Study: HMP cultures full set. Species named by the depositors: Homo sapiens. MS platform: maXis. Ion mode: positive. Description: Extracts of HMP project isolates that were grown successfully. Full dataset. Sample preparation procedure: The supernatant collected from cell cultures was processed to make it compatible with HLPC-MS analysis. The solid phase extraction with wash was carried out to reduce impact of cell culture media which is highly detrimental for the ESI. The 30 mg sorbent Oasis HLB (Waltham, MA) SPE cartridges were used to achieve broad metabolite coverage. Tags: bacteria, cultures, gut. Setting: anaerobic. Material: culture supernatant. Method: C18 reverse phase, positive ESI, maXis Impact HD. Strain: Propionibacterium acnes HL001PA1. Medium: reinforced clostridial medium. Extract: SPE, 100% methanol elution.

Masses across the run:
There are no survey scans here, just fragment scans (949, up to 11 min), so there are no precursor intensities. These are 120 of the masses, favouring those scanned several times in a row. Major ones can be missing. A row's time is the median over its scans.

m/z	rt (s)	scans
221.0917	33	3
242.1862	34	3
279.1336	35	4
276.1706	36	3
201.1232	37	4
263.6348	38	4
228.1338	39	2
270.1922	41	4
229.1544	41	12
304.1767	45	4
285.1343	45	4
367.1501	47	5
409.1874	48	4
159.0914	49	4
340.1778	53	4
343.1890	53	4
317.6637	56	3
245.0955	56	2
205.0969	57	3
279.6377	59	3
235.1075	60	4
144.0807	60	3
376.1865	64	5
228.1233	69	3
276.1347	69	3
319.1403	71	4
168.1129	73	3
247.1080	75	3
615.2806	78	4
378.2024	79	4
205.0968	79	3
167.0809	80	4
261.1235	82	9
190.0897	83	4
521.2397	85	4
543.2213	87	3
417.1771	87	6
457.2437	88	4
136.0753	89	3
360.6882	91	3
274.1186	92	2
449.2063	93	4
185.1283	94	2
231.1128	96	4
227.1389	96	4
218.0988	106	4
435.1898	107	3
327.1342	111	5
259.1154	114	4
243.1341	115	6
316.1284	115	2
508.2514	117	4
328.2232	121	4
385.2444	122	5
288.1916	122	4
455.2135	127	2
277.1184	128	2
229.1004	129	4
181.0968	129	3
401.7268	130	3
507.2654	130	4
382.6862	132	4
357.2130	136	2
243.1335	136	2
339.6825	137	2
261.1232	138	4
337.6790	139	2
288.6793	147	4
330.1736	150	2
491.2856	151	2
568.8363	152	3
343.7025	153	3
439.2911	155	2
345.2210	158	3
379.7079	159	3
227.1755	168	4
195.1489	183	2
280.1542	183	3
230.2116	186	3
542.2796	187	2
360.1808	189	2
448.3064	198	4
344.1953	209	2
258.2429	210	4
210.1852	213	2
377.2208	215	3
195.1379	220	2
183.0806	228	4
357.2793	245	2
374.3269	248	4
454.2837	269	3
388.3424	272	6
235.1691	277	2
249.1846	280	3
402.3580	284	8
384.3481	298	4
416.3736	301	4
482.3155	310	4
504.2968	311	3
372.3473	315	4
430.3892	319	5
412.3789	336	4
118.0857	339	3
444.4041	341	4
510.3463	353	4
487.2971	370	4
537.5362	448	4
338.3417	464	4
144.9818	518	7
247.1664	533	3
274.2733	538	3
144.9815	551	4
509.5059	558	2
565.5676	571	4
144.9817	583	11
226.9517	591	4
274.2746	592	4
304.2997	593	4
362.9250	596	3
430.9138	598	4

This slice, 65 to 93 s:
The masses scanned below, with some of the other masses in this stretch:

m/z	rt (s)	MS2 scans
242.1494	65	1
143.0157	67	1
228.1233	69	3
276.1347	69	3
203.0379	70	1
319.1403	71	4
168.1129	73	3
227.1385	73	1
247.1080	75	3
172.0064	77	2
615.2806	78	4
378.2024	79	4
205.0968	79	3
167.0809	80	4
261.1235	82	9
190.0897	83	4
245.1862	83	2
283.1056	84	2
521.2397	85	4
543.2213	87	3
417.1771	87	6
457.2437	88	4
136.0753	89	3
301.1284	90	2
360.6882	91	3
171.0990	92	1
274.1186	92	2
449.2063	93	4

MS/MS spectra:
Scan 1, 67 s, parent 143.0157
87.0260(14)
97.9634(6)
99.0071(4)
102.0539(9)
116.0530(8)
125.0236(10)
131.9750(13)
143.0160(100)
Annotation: Best ion formula, uncertain: C6H7O2S+.

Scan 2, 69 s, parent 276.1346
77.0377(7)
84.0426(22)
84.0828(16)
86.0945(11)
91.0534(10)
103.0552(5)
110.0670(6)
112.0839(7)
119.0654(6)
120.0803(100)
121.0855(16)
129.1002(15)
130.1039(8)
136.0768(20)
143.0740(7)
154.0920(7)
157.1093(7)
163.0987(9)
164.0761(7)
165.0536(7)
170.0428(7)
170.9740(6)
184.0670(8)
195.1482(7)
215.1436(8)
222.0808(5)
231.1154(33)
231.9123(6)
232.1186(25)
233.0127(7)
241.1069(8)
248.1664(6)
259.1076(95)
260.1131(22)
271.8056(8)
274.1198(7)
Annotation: Ion C14H18N3O3+, likely [M+H]+ of C14H17N3O3; structure open. A better scan would help confirm this. Estimated probability 0.82.
Assigned peaks:
- 259.1076 C14H15N2O3+ loss of NH3
- 232.1186 C13H16N2O2+•
- 165.0536 C9H9O3+ loss of C5H9N3
- 120.0803 C8H10N+ loss of C6H8N2O3
- 91.0534 C7H7+ loss of C7H11N3O3
- 77.0377 C6H5+ loss of C8H13N3O3

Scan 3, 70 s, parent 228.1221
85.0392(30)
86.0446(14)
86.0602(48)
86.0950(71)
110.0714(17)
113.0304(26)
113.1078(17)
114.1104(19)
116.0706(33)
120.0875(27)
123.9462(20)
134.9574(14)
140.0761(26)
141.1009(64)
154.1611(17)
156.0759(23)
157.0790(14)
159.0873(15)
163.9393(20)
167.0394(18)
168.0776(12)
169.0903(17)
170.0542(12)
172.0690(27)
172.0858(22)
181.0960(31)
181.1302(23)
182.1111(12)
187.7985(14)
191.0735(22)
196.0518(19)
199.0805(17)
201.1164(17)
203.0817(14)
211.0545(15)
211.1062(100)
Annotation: Best ion formula, uncertain: C11H18NO4+. A better scan would help confirm this. Some main peaks are unassigned, so the spectrum may be mixed.

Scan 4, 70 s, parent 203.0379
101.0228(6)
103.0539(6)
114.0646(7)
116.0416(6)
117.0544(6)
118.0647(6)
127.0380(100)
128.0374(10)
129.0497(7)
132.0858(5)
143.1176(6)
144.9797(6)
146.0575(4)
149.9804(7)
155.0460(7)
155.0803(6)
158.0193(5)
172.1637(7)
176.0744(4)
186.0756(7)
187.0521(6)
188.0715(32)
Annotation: Small ions: 117.0544 C5H9O3+, 101.0228 C4H5O3+. No confident formula. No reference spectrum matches.

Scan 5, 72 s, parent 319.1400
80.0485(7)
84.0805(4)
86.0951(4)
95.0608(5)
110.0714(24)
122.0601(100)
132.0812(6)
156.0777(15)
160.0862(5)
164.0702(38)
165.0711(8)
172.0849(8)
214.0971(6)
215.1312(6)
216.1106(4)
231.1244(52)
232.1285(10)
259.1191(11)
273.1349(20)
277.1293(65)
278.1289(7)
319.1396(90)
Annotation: Ion C15H19N4O4+, likely [M+H]+ of C15H18N4O4; structure open. Estimated probability 0.90. Likely class: Carboxylic acids and derivatives.
Assigned peaks:
- 319.1396 C15H19N4O4+ precursor
- 277.1293 C13H17N4O3+ loss of C2H2O
- 273.1349 C14H17N4O2+ loss of CH2O2
- 259.1191 C13H15N4O2+ loss of C2H4O2
- 231.1244 C12H15N4O+ loss of C3H4O3
- 214.0971 C12H12N3O+ loss of C3H7NO3
- 164.0702 C9H10NO2+ loss of C6H9N3O2
- 160.0862 C9H10N3+ loss of C6H9NO4
- 132.0812 C9H10N+ loss of C6H9N3O4
- 122.0601 C7H8NO+ loss of C8H11N3O3
- 110.0714 C5H8N3+
- 95.0608 C5H7N2+
- 86.0951 C5H12N+
- 84.0805 C5H10N+
- 80.0485 C5H6N+
Chance of each structure for C15H18N4O4 [M+H]+:
- CC(=O)c1cccn1CCC(=O)NC(Cc1cnc[nH]1)C(=O)O (in silico), p=0.17
- none of these, p=0.83

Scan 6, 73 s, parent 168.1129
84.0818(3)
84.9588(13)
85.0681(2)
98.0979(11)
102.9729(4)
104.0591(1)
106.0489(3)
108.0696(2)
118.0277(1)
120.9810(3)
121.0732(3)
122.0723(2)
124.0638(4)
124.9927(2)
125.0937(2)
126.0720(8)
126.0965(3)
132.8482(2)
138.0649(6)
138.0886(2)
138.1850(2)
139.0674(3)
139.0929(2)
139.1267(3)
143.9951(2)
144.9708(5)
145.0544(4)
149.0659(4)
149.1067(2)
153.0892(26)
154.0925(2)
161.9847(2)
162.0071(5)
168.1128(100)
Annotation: Ion formula C8H14N3O+; adduct and structure open. A better scan would help confirm this.

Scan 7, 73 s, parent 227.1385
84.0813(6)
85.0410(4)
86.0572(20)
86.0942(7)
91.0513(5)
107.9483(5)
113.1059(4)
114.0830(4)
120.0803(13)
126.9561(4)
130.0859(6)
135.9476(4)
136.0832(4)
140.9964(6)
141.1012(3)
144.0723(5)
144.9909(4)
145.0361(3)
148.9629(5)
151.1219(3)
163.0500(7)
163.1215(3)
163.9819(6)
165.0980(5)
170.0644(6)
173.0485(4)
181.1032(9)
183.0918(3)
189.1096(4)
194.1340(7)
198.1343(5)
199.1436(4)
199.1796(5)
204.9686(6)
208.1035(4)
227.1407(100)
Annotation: Neutral losses: CO to 199.1436, CH2O2 + H2O to 163.1215. Small ions: 120.0803 C8H10N+, 113.1059 C6H13N2+, 84.0813 C5H10N+. Possible markers: 120.0803 (phenylalanine immonium), 84.0813 (lysine or pipecolate immonium). No confident formula. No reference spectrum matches.

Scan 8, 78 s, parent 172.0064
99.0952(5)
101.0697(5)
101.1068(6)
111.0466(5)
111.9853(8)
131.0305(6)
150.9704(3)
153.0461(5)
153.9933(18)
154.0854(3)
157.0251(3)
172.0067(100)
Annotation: Ion formula C6H6NO3S+; adduct and structure open. A better scan would help confirm this.

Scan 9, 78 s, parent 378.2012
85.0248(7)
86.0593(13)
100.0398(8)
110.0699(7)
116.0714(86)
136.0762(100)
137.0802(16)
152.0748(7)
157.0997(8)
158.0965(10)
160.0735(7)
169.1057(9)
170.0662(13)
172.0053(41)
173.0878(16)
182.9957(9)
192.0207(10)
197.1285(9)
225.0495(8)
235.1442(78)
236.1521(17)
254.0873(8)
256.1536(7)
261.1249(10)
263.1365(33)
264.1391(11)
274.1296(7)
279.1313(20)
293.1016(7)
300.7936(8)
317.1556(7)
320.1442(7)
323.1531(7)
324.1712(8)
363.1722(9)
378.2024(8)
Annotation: Best ion formula, uncertain: C19H28N3O5+. Estimated probability 0.58.
Assigned peaks:
- 378.2024 C19H28N3O5+ precursor
- 324.1712 C19H22N3O2+ loss of 3 H2O
- 279.1313 C14H19N2O4+ loss of C5H9NO
- 263.1365 C14H19N2O3+ loss of C5H9NO2
- 256.1536 C13H22NO4+ loss of C6H6N2O
- 236.1521 C13H20N2O2+•
- 235.1442 C13H19N2O2+ loss of C6H9NO3
- 225.0495 C9H9N2O5+ loss of C10H19N
- 197.1285 C10H17N2O2+ loss of C9H11NO3
- 158.0965 C11H12N+
- 157.0997 C12H13+
- 136.0762 C8H10NO+
- 116.0714 C5H10NO2+
- 110.0699 C5H8N3+
- 100.0398 C4H6NO2+
- 86.0593 C4H8NO+
Chance of each structure for C19H27N3O5 [M+H]+:
- Val-Tyr-Pro, CC(C)C(N)C(=O)NC(Cc1ccc(O)cc1)C(=O)N1CCCC1C(=O)O, p=0.37
- Tyr-Val-Pro, CC(C)C(NC(=O)C(N)Cc1ccc(O)cc1)C(=O)N1CCCC1C(=O)O, p=0.06
- none of these, p=0.57

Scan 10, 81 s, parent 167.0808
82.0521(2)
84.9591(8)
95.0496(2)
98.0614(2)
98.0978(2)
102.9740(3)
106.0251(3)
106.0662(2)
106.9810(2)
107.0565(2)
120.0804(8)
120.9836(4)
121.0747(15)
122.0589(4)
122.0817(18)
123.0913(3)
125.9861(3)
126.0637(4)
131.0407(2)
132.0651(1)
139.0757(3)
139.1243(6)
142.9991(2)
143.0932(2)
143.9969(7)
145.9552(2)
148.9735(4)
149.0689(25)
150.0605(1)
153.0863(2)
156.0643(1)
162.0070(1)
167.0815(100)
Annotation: Ion formula C8H11N2O2+; adduct and structure open. A better scan would help confirm this.

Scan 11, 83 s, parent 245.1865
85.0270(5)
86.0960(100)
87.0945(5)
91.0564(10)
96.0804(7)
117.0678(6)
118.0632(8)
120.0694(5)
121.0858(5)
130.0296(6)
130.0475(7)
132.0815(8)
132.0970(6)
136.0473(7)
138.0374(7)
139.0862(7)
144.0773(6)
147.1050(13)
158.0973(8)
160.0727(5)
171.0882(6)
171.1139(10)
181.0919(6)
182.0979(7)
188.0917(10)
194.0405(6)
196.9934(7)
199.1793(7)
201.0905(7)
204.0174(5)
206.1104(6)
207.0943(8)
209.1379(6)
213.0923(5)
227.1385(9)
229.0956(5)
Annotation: Ion C12H25N2O3+, likely [M+H]+ of C12H24N2O3; structure open. Estimated probability 0.81. Likely class: Carboxylic acids and derivatives.
Assigned peaks:
- 199.1793 C11H23N2O+ loss of CH2O2
- 147.1050 C10H13N+•
- 132.0815 C9H10N+
- 121.0858 C5H13O3+ loss of C7H12N2
- 96.0804 C6H10N+ loss of C6H15NO3
- 86.0960 C5H12N+ loss of C7H13NO3
- 85.0270 C4H5O2+ loss of C8H20N2O

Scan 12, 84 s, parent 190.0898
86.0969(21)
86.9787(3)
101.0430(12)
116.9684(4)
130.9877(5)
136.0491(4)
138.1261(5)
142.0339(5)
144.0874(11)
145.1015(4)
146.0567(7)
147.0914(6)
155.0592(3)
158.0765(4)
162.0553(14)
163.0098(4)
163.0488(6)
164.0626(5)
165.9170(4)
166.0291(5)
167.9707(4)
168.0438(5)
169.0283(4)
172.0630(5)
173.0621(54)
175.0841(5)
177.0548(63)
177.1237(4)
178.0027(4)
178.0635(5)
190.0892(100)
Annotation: Ion C8H16NO2S+, likely [M+H]+ of C8H15NO2S; structure open.

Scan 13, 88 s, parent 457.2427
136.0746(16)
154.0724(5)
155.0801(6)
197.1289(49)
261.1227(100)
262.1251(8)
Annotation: Tentatively Mabetailiamide, CC(C)C1NC(=O)C2CCCN2C(=O)C(Cc2ccc(O)cc2)NC(=O)C2CCCN2C1=O or a related isomer (C24H32N4O5, [M+H]+). Estimated probability 0.58. Likely class: Carboxylic acids and derivatives.
Assigned peaks:
- 261.1227 C14H17N2O3+ loss of C10H16N2O2
- 197.1289 C10H17N2O2+
- 155.0801 C7H11N2O2+
- 136.0746 C8H10NO+

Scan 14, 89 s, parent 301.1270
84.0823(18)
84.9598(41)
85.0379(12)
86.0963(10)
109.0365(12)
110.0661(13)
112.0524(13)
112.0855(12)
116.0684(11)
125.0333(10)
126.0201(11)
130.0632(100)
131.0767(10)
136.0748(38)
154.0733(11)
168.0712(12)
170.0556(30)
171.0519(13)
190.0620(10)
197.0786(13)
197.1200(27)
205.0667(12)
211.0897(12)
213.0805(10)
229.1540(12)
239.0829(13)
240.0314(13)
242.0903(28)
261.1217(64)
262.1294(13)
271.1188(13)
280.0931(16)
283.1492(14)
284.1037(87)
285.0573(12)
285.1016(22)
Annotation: Best ion formula, uncertain: C15H17N4O3+. A better scan would help confirm this. Estimated probability 0.66.
Assigned peaks:
- 284.1037 C15H14N3O3+ loss of NH3
- 271.1188 C14H15N4O2+ loss of CH2O
- 261.1217 C14H17N2O3+ loss of CN2
- 242.0903 C13H12N3O2+ loss of C2H5NO
- 197.1200 C14H15N+•
- 197.0786 C8H11N3O3+•
- 171.0519 C5H7N4O3+ loss of C10H10
- 170.0556 C6H8N3O3+ loss of C9H9N
- 154.0733 C7H10N2O2+•
- 136.0748 C8H10NO+ loss of C7H7N3O2
- 125.0333 C5H5N2O2+ loss of C10H12N2O
- 112.0855 C5H10N3+ loss of C10H7NO3
- 86.0963 C5H12N+

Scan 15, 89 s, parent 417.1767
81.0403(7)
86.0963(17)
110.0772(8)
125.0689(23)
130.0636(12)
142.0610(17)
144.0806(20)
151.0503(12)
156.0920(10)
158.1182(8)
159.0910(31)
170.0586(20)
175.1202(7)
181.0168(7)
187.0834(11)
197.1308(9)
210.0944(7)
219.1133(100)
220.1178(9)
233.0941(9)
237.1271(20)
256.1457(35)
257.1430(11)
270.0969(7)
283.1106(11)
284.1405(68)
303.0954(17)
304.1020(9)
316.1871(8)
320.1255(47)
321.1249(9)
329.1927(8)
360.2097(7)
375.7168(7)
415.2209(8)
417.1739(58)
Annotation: Tentatively O=C(O)CC(NC(=O)C(Cc1c[nH]c2ccccc12)NC(=O)C1CCCN1)C(=O)O or a related isomer (C20H24N4O6, [M+H]+). Estimated probability 0.56.
Assigned peaks:
- 417.1739 C20H25N4O6+ precursor
- 321.1249 C19H17N2O3+
- 303.0954 C15H15N2O5+ loss of C5H10N2O
- 283.1106 C19H13N3+•
- 270.0969 C12H16NO6+ loss of C8H9N3
- 256.1457 C17H20O2+•
- 237.1271 C17H17O+ loss of C3H8N4O5
- 219.1133 C12H15N2O2+ loss of C8H10N2O4
- 197.1308 C15H17+
- 170.0586 C11H8NO+
- 159.0910 C10H11N2+
- 158.1182 C8H16NO2+
- 156.0920 C12H12+•
- 151.0503 C7H7N2O2+
- 144.0806 C10H10N+
- 142.0610 C5H8N3O2+
- 130.0636 C9H8N+
- 86.0963 C5H12N+

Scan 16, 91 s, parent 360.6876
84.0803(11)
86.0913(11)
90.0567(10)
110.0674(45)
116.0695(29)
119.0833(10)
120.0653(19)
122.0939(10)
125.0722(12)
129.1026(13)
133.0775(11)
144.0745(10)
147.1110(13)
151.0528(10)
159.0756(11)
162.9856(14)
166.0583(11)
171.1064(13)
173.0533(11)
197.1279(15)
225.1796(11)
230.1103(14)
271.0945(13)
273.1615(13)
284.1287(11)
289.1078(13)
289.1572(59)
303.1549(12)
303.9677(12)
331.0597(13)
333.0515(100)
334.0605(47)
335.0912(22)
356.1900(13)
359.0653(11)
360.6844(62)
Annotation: Small ions: 159.0756 C6H11N2O3+, 129.1026 C6H13N2O+, 120.0653 C4H10NO3+, 116.0695 C5H10NO2+, 84.0803 C5H10N+. No confident formula. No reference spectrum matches.

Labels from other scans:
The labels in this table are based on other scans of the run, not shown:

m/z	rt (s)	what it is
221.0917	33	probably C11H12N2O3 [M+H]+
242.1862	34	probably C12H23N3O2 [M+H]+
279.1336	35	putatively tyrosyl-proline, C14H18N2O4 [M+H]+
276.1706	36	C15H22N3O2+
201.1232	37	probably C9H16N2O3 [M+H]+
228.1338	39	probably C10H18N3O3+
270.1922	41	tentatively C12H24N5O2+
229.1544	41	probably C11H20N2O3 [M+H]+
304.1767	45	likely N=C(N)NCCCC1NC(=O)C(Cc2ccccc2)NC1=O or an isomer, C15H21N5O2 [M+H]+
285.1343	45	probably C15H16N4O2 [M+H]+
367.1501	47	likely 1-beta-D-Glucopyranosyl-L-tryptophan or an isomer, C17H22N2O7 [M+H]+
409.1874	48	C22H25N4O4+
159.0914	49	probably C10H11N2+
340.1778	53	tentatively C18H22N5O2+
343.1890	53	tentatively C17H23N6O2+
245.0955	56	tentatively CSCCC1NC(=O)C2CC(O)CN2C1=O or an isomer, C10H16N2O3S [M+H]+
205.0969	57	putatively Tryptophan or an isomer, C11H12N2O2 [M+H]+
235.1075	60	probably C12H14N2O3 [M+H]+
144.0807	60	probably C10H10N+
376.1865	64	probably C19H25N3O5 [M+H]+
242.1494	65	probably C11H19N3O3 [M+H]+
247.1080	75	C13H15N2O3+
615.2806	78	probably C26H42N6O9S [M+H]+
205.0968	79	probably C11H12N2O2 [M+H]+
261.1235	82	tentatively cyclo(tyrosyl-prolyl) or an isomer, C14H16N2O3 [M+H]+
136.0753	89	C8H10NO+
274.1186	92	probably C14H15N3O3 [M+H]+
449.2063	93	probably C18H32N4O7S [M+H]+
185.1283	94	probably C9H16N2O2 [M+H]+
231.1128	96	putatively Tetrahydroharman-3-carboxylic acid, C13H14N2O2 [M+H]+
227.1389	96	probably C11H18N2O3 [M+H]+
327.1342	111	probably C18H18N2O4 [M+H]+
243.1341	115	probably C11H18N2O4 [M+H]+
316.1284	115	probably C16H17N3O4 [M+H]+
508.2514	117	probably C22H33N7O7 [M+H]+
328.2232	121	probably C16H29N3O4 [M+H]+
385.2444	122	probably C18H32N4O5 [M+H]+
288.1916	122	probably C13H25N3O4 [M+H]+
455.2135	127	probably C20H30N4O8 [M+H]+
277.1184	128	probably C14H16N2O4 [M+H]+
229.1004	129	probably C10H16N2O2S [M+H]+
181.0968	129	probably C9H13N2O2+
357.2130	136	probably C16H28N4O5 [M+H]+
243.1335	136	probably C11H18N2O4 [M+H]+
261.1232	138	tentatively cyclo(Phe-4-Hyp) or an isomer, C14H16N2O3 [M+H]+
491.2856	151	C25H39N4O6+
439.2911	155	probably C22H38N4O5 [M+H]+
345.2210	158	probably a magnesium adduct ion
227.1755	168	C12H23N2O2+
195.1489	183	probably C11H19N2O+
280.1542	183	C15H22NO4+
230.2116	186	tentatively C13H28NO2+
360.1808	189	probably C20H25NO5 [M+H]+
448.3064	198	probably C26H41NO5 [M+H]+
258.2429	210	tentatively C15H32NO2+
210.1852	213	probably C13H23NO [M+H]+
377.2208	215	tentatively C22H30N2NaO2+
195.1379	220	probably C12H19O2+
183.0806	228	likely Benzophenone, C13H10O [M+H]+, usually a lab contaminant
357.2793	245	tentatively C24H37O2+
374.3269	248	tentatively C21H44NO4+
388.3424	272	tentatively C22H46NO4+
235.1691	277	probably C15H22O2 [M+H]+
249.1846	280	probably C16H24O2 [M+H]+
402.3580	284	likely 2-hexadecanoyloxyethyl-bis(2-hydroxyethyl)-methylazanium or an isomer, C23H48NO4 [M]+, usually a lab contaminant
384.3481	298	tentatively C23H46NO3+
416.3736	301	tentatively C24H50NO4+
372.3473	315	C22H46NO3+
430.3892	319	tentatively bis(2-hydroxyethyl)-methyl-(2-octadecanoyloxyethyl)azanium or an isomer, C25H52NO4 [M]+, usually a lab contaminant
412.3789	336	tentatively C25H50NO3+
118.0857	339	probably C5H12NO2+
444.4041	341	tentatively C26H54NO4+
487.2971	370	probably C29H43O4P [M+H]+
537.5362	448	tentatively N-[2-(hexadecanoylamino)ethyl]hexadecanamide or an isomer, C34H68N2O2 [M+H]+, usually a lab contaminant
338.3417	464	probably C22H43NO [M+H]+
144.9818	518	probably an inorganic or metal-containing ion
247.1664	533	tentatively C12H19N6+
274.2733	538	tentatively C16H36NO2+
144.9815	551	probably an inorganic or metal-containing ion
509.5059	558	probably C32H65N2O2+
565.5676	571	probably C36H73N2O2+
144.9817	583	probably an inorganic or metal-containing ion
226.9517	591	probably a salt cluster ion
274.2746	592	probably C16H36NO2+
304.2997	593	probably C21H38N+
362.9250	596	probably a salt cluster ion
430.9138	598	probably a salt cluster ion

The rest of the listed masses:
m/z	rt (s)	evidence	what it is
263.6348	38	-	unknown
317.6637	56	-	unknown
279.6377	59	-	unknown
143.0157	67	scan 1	tentatively C6H7O2S+
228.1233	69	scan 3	tentatively C11H18NO4+ (the spectrum may be mixed)
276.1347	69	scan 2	probably C14H17N3O3 [M+H]+
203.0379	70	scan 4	unknown
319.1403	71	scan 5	probably C15H18N4O4 [M+H]+
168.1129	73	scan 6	probably C8H14N3O+
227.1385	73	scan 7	unknown
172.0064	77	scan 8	probably C6H6NO3S+
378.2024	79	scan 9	tentatively C19H28N3O5+
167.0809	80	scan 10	probably C8H11N2O2+
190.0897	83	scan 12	probably C8H15NO2S [M+H]+
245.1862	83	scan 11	probably C12H24N2O3 [M+H]+
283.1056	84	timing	probably [M+Na]+ of the molecule that gives 261.1235 (tentatively cyclo(tyrosyl-prolyl) or an isomer)
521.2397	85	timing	probably [2M+H]+ of the molecule that gives 261.1235 (tentatively cyclo(tyrosyl-prolyl) or an isomer)
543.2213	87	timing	probably [2M+Na]+ of the molecule that gives 261.1235 (tentatively cyclo(tyrosyl-prolyl) or an isomer)
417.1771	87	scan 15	tentatively O=C(O)CC(NC(=O)C(Cc1c[nH]c2ccccc12)NC(=O)C1CCCN1)C(=O)O or an isomer, C20H24N4O6 [M+H]+
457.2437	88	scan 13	tentatively Mabetailiamide or an isomer, C24H32N4O5 [M+H]+
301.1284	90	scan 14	tentatively C15H17N4O3+
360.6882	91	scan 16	unknown
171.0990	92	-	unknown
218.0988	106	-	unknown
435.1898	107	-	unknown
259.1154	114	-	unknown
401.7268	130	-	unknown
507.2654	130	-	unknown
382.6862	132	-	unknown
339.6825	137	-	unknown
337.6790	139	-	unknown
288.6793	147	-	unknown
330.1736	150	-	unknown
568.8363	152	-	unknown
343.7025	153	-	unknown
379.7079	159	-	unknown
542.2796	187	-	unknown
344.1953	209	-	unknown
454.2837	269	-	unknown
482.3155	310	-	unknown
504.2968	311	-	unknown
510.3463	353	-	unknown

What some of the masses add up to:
- At 82 s, 4 masses probably come from one molecule, tentatively cyclo(tyrosyl-prolyl) or an isomer (C14H16N2O3): 261.1235 [M+H]+, 283.1056 [M+Na]+, 521.2397 [2M+H]+ and 543.2213 [2M+Na]+.